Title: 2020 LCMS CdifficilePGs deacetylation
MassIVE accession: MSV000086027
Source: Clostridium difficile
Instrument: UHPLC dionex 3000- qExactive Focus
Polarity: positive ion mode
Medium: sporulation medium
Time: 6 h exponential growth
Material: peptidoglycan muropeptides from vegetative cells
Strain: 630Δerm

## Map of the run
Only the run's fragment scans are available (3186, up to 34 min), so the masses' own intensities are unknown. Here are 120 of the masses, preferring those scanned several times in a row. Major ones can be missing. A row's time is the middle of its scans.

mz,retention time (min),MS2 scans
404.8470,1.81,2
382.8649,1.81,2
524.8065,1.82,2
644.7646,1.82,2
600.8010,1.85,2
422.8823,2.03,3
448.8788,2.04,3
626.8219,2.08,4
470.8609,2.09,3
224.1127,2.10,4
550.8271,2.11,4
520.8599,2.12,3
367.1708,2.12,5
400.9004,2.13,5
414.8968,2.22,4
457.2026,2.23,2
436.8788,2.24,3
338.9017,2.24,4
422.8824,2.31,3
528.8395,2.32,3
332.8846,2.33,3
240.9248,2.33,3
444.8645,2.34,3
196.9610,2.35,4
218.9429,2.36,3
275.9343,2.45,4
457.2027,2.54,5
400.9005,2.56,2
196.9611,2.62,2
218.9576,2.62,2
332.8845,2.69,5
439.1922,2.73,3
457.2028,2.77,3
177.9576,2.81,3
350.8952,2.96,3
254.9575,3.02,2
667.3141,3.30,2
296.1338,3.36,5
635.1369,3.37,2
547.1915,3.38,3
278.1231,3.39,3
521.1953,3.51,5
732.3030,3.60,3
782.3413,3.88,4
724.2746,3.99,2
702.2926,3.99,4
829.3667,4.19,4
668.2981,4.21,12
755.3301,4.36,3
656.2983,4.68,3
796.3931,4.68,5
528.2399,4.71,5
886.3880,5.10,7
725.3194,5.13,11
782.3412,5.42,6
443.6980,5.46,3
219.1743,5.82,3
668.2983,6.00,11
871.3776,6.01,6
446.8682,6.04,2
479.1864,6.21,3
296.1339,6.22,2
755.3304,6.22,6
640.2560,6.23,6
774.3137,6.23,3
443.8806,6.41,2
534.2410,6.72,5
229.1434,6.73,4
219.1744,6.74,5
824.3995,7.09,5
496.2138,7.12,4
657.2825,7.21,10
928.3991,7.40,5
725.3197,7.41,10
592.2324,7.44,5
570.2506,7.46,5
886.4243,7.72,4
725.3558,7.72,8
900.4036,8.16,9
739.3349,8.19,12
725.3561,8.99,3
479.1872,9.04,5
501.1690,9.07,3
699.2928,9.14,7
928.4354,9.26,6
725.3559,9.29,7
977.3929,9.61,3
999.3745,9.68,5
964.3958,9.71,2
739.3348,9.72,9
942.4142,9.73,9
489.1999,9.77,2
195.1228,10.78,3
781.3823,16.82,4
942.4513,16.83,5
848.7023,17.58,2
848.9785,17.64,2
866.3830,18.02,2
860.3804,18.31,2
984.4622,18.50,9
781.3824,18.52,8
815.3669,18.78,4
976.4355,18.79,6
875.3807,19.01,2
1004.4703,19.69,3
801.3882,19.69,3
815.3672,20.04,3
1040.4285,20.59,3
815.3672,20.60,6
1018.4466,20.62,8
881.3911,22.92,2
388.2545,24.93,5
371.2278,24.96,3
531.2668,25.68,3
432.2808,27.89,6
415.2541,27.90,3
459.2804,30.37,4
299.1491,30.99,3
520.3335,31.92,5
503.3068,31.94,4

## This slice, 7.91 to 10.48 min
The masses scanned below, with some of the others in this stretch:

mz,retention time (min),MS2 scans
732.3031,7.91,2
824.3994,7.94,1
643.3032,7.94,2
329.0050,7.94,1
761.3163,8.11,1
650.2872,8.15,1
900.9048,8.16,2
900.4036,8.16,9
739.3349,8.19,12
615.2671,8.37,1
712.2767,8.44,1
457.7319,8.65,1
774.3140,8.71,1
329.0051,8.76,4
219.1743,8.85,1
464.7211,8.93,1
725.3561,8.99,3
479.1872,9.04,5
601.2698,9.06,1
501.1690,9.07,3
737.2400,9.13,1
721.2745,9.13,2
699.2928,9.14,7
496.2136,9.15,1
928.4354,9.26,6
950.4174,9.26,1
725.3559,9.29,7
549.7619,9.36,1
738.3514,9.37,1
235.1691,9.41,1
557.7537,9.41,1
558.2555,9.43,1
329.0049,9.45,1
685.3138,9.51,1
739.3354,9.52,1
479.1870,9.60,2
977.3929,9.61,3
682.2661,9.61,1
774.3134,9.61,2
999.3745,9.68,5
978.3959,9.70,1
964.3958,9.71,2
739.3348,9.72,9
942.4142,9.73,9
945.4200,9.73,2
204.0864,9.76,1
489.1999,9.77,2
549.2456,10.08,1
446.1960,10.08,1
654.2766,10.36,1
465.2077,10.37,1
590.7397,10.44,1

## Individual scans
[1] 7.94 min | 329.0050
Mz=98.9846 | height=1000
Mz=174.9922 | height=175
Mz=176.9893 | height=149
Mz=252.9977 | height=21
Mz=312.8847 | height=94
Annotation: C10H14KN2O4S2+; most likely C10H14N2O4S2 as [M+K]+. No structure assigned. (p = 1.00) Class: Benzene and substituted derivatives.

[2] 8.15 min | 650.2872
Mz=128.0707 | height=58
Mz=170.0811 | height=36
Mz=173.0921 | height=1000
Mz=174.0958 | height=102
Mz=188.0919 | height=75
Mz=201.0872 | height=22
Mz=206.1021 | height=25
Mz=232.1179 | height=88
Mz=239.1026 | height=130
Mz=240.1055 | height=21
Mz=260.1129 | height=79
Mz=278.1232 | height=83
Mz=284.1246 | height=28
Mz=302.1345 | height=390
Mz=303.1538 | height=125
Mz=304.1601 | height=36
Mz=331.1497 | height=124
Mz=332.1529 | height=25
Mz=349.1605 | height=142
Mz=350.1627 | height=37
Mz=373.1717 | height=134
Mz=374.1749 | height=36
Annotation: Fragments with one fitting formula: 173.0921 C7H13N2O3+, 128.0707 C6H10NO2+. Formula: undetermined. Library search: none.

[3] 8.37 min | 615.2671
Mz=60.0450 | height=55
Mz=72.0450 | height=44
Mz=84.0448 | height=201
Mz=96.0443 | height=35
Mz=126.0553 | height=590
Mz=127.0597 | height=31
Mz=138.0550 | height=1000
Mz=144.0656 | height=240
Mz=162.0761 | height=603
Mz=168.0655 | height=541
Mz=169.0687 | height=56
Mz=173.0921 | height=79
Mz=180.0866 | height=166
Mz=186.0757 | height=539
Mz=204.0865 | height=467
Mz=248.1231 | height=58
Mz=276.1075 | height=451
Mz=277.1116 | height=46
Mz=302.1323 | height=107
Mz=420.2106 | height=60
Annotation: Fragments with one fitting formula: 173.0921 C7H13N2O3+, 144.0656 C6H10NO3+, 126.0553 C6H8NO2+, 84.0448 C4H6NO+, 60.0450 C2H6NO+. Possible markers: 84.0448 (glutamate or glutamine fragment). Formula: undetermined. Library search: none.

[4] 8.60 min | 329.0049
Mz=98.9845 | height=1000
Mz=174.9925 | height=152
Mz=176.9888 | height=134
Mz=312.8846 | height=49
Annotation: Assigned ions: 176.9888 C6H6KN2S+, 98.9845 C2H4KO2+. C10H14KN2O4S2+; most likely C10H14N2O4S2 as [M+K]+. No structure assigned. (p = 1.00) Class: Benzene and substituted derivatives.

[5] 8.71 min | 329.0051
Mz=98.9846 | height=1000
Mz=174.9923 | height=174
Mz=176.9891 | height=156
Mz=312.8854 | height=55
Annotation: Assigned product ions: 176.9891 C6H6KN2S+, 98.9846 C2H4KO2+. C10H14KN2O4S2+; most likely C10H14N2O4S2 as [M+K]+. No structure assigned. (p = 1.00) Class: Benzene and substituted derivatives.

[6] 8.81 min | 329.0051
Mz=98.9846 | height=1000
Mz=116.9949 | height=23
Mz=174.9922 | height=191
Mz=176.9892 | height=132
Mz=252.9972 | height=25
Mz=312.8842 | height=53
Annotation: C10H14KN2O4S2+; most likely C10H14N2O4S2 as [M+K]+. No structure assigned. (p = 1.00) Class: Benzene and substituted derivatives.

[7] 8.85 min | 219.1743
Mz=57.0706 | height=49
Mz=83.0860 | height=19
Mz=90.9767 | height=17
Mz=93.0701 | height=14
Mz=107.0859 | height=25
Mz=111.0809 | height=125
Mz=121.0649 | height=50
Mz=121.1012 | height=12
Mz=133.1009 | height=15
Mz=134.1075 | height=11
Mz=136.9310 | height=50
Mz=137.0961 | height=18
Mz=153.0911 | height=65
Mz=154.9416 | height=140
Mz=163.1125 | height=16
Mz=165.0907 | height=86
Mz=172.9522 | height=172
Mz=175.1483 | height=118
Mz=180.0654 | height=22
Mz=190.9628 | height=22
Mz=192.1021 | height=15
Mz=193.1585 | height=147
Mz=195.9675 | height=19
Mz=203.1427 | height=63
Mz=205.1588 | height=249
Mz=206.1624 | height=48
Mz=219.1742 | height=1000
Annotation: The ion is C15H23O+. (p = 0.92)

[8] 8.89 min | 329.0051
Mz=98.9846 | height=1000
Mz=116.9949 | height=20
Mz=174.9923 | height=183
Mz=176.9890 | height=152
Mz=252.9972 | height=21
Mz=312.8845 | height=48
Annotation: C10H14KN2O4S2+; most likely C10H14N2O4S2 as [M+K]+. No structure assigned. (p = 1.00) Class: Benzene and substituted derivatives.

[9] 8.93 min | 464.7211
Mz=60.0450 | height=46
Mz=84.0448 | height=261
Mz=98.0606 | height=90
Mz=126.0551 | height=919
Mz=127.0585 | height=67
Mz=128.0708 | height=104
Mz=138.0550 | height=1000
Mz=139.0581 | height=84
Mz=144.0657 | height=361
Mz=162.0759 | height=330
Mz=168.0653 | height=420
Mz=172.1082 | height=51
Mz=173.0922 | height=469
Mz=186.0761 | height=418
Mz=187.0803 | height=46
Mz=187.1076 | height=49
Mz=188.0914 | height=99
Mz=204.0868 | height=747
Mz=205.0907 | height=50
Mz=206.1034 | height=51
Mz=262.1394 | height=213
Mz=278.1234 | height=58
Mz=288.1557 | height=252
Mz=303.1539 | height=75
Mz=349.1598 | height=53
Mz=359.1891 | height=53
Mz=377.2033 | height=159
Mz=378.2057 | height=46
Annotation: Fragments with one fitting formula: 173.0922 C7H13N2O3+, 144.0657 C6H10NO3+, 138.0550 C7H8NO2+, 126.0551 C6H8NO2+, 84.0448 C4H6NO+. Possible markers: 84.0448 (glutamate or glutamine fragment). Formula: undetermined. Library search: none.

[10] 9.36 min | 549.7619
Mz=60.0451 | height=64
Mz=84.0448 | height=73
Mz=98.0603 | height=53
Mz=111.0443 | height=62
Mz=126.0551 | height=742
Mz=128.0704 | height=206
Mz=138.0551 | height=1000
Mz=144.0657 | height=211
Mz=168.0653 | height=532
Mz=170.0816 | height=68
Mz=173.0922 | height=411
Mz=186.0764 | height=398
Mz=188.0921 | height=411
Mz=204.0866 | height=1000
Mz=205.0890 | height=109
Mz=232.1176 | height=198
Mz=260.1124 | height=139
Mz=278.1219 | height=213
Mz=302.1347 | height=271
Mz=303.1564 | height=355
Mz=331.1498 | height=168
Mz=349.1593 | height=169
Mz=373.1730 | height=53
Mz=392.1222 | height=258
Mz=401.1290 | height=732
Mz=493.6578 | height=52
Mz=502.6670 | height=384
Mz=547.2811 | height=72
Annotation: Fragments with one fitting formula: 173.0922 C7H13N2O3+, 144.0657 C6H10NO3+, 138.0551 C7H8NO2+, 126.0551 C6H8NO2+, 84.0448 C4H6NO+. Formula: undetermined. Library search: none.

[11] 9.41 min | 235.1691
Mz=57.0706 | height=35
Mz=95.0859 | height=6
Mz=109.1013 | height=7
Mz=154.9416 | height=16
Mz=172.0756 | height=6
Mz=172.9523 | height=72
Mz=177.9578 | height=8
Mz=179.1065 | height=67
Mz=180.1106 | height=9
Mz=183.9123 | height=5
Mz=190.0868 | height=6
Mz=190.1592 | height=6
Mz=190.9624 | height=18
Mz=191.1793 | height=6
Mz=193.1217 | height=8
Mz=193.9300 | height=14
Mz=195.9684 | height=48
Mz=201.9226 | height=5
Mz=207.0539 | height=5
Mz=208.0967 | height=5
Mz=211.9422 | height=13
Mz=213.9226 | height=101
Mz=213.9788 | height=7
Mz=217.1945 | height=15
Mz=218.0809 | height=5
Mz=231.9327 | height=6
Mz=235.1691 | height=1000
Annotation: Fragments with one fitting formula: 109.1013 C8H13+, 95.0859 C7H11+, 57.0706 C4H9+. Formula: undetermined. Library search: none.

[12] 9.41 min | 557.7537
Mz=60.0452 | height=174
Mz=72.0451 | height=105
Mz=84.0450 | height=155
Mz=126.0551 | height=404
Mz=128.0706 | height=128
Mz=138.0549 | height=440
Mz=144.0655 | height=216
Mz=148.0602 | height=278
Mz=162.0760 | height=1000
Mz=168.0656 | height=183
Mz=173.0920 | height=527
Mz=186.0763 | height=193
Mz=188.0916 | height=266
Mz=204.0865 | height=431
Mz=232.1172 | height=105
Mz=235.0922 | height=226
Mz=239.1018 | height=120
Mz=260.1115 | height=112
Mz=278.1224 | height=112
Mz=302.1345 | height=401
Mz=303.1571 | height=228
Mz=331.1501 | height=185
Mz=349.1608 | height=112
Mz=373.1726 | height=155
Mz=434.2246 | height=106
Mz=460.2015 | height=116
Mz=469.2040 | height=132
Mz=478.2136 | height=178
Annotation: Fragments with one fitting formula: 173.0920 C7H13N2O3+, 144.0655 C6H10NO3+, 126.0551 C6H8NO2+, 84.0450 C4H6NO+, 60.0452 C2H6NO+. Possible markers: 84.0450 (glutamate or glutamine fragment). Formula: undetermined. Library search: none.

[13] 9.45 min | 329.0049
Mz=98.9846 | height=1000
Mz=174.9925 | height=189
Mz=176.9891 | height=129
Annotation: Fragment formulas: 176.9891 C6H6KN2S+, 98.9846 C2H4KO2+. C10H14KN2O4S2+; most likely C10H14N2O4S2 as [M+K]+. No structure assigned. (p = 1.00) Class: Benzene and substituted derivatives.

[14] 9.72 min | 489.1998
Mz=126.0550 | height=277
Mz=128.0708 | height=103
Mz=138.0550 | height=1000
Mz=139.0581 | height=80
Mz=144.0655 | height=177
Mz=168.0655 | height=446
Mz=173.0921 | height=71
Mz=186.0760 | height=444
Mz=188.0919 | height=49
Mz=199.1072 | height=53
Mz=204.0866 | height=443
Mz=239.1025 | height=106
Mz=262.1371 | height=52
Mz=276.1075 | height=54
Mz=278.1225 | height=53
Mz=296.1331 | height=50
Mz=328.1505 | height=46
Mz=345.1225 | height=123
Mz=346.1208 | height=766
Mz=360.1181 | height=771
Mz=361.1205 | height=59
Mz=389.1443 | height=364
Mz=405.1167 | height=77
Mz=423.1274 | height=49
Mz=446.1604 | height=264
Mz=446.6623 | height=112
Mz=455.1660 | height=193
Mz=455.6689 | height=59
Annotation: Fragments with one fitting formula: 173.0921 C7H13N2O3+, 144.0655 C6H10NO3+, 128.0708 C6H10NO2+, 126.0550 C6H8NO2+. Formula: undetermined. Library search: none.

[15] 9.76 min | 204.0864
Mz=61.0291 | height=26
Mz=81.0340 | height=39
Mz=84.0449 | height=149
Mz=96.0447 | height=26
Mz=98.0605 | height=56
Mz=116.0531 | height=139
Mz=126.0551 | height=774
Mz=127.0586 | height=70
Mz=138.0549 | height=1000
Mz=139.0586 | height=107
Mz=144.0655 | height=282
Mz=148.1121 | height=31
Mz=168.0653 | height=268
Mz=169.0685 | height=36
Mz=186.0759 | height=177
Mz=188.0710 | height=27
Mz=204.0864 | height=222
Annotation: Mass differences fit H2O to 186.0759, 2 H2O to 168.0653. Fragments with one fitting formula: 144.0655 C6H10NO3+, 126.0551 C6H8NO2+, 98.0605 C5H8NO+, 84.0449 C4H6NO+. Formula: undetermined. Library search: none.

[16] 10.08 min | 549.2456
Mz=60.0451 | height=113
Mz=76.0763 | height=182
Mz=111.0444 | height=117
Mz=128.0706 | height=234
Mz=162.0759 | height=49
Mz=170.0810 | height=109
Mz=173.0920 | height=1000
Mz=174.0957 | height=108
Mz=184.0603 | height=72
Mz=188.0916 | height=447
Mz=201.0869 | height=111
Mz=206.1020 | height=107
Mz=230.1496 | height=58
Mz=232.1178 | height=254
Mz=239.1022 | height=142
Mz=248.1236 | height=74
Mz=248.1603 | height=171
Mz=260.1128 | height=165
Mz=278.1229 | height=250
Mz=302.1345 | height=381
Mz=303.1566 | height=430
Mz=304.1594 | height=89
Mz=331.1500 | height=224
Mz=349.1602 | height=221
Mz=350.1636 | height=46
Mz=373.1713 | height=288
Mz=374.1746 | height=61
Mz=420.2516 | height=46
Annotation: Fragments with one fitting formula: 173.0920 C7H13N2O3+, 111.0444 C6H7O2+, 76.0763 C3H10NO+, 60.0451 C2H6NO+. Candidate ion formulas, none certain: C22H37N4O12+ 0.10. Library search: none.

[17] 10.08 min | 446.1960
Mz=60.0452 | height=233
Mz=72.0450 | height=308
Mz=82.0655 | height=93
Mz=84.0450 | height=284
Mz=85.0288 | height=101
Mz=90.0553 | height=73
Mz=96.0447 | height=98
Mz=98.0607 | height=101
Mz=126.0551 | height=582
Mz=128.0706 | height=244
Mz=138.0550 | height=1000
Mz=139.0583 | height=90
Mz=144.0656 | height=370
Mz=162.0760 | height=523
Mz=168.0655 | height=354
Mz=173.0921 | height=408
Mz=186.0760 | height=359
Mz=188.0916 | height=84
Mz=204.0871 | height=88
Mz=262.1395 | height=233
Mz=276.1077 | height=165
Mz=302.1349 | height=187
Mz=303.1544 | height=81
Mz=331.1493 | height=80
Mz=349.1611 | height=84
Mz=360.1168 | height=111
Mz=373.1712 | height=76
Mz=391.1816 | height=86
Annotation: Best ion formula, uncertain: C22H28N3O7+. (p = 0.54)

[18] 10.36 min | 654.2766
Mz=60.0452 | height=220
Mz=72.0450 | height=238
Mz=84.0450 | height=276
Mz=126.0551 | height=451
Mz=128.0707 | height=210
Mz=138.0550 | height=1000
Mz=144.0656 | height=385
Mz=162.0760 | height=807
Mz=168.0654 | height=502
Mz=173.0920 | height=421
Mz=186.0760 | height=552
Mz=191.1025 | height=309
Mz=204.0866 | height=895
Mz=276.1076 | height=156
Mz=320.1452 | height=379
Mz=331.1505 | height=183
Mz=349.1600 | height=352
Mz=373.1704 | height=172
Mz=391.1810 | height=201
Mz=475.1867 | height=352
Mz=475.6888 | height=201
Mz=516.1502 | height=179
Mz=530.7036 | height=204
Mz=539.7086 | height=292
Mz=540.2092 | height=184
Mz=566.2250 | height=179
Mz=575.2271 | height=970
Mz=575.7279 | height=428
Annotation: Best ion formula, uncertain: C26H44N3O16+. (p = 0.53)

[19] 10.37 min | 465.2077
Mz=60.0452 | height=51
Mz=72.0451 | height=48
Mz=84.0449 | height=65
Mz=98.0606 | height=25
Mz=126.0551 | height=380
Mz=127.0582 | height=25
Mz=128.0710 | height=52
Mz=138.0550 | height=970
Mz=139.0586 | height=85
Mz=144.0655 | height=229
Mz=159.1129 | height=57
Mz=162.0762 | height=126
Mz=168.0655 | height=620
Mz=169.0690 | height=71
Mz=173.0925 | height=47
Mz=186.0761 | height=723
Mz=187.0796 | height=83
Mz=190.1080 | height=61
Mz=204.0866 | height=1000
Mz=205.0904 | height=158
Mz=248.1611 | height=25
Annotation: Fragments with one fitting formula: 144.0655 C6H10NO3+, 128.0710 C6H10NO2+, 126.0551 C6H8NO2+, 84.0449 C4H6NO+, 60.0452 C2H6NO+. Formula: undetermined. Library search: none.

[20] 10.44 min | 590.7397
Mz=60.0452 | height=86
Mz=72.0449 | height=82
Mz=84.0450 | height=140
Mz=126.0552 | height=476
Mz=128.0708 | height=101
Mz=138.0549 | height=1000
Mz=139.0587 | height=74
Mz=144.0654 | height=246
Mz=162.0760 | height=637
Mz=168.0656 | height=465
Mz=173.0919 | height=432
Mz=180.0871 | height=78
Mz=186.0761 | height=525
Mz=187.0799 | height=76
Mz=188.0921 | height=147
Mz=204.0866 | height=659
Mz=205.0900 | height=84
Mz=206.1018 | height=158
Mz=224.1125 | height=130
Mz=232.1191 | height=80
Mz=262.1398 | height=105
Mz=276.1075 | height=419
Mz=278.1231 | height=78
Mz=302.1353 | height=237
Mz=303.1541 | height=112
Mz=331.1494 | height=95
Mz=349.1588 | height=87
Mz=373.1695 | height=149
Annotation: Fragments with one fitting formula: 173.0919 C7H13N2O3+, 144.0654 C6H10NO3+, 128.0708 C6H10NO2+, 126.0552 C6H8NO2+, 84.0450 C4H6NO+. Formula: undetermined. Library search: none.

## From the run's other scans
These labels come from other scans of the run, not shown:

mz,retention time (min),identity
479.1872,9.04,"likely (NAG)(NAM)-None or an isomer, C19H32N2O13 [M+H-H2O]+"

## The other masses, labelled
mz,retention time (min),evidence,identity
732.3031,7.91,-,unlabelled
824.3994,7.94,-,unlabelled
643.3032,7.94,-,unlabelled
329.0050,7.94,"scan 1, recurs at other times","probably C10H14N2O4S2 [M+K]+ (perhaps background, or a peak's tail)"
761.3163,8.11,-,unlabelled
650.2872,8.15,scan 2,unlabelled
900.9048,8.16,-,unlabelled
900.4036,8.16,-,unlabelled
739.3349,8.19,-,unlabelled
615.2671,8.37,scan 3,unlabelled
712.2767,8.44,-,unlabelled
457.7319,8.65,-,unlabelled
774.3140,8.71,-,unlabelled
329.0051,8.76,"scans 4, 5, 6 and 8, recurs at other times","probably C10H14N2O4S2 [M+K]+ (perhaps background, or a peak's tail)"
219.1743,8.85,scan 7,C15H23O+
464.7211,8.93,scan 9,unlabelled
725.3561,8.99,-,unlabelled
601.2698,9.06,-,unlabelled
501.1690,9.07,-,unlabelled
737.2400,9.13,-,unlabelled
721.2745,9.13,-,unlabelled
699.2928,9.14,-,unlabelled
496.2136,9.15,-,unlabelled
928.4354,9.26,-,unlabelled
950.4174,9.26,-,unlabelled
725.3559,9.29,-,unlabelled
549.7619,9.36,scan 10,unlabelled
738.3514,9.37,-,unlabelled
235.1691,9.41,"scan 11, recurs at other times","unlabelled (perhaps background, or a peak's tail)"
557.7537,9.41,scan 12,unlabelled
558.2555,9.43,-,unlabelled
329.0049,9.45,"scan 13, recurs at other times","probably C10H14N2O4S2 [M+K]+ (perhaps background, or a peak's tail)"
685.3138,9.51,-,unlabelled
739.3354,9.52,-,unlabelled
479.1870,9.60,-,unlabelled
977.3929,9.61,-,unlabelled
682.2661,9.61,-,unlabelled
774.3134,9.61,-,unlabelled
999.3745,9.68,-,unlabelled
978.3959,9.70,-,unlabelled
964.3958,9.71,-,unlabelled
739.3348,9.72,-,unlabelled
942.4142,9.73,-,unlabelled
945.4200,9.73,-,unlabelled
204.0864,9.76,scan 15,unlabelled
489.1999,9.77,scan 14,unlabelled
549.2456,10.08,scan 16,unlabelled
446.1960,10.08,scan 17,tentatively C22H28N3O7+
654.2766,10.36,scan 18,tentatively C26H44N3O16+
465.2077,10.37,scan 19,unlabelled
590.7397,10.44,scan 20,unlabelled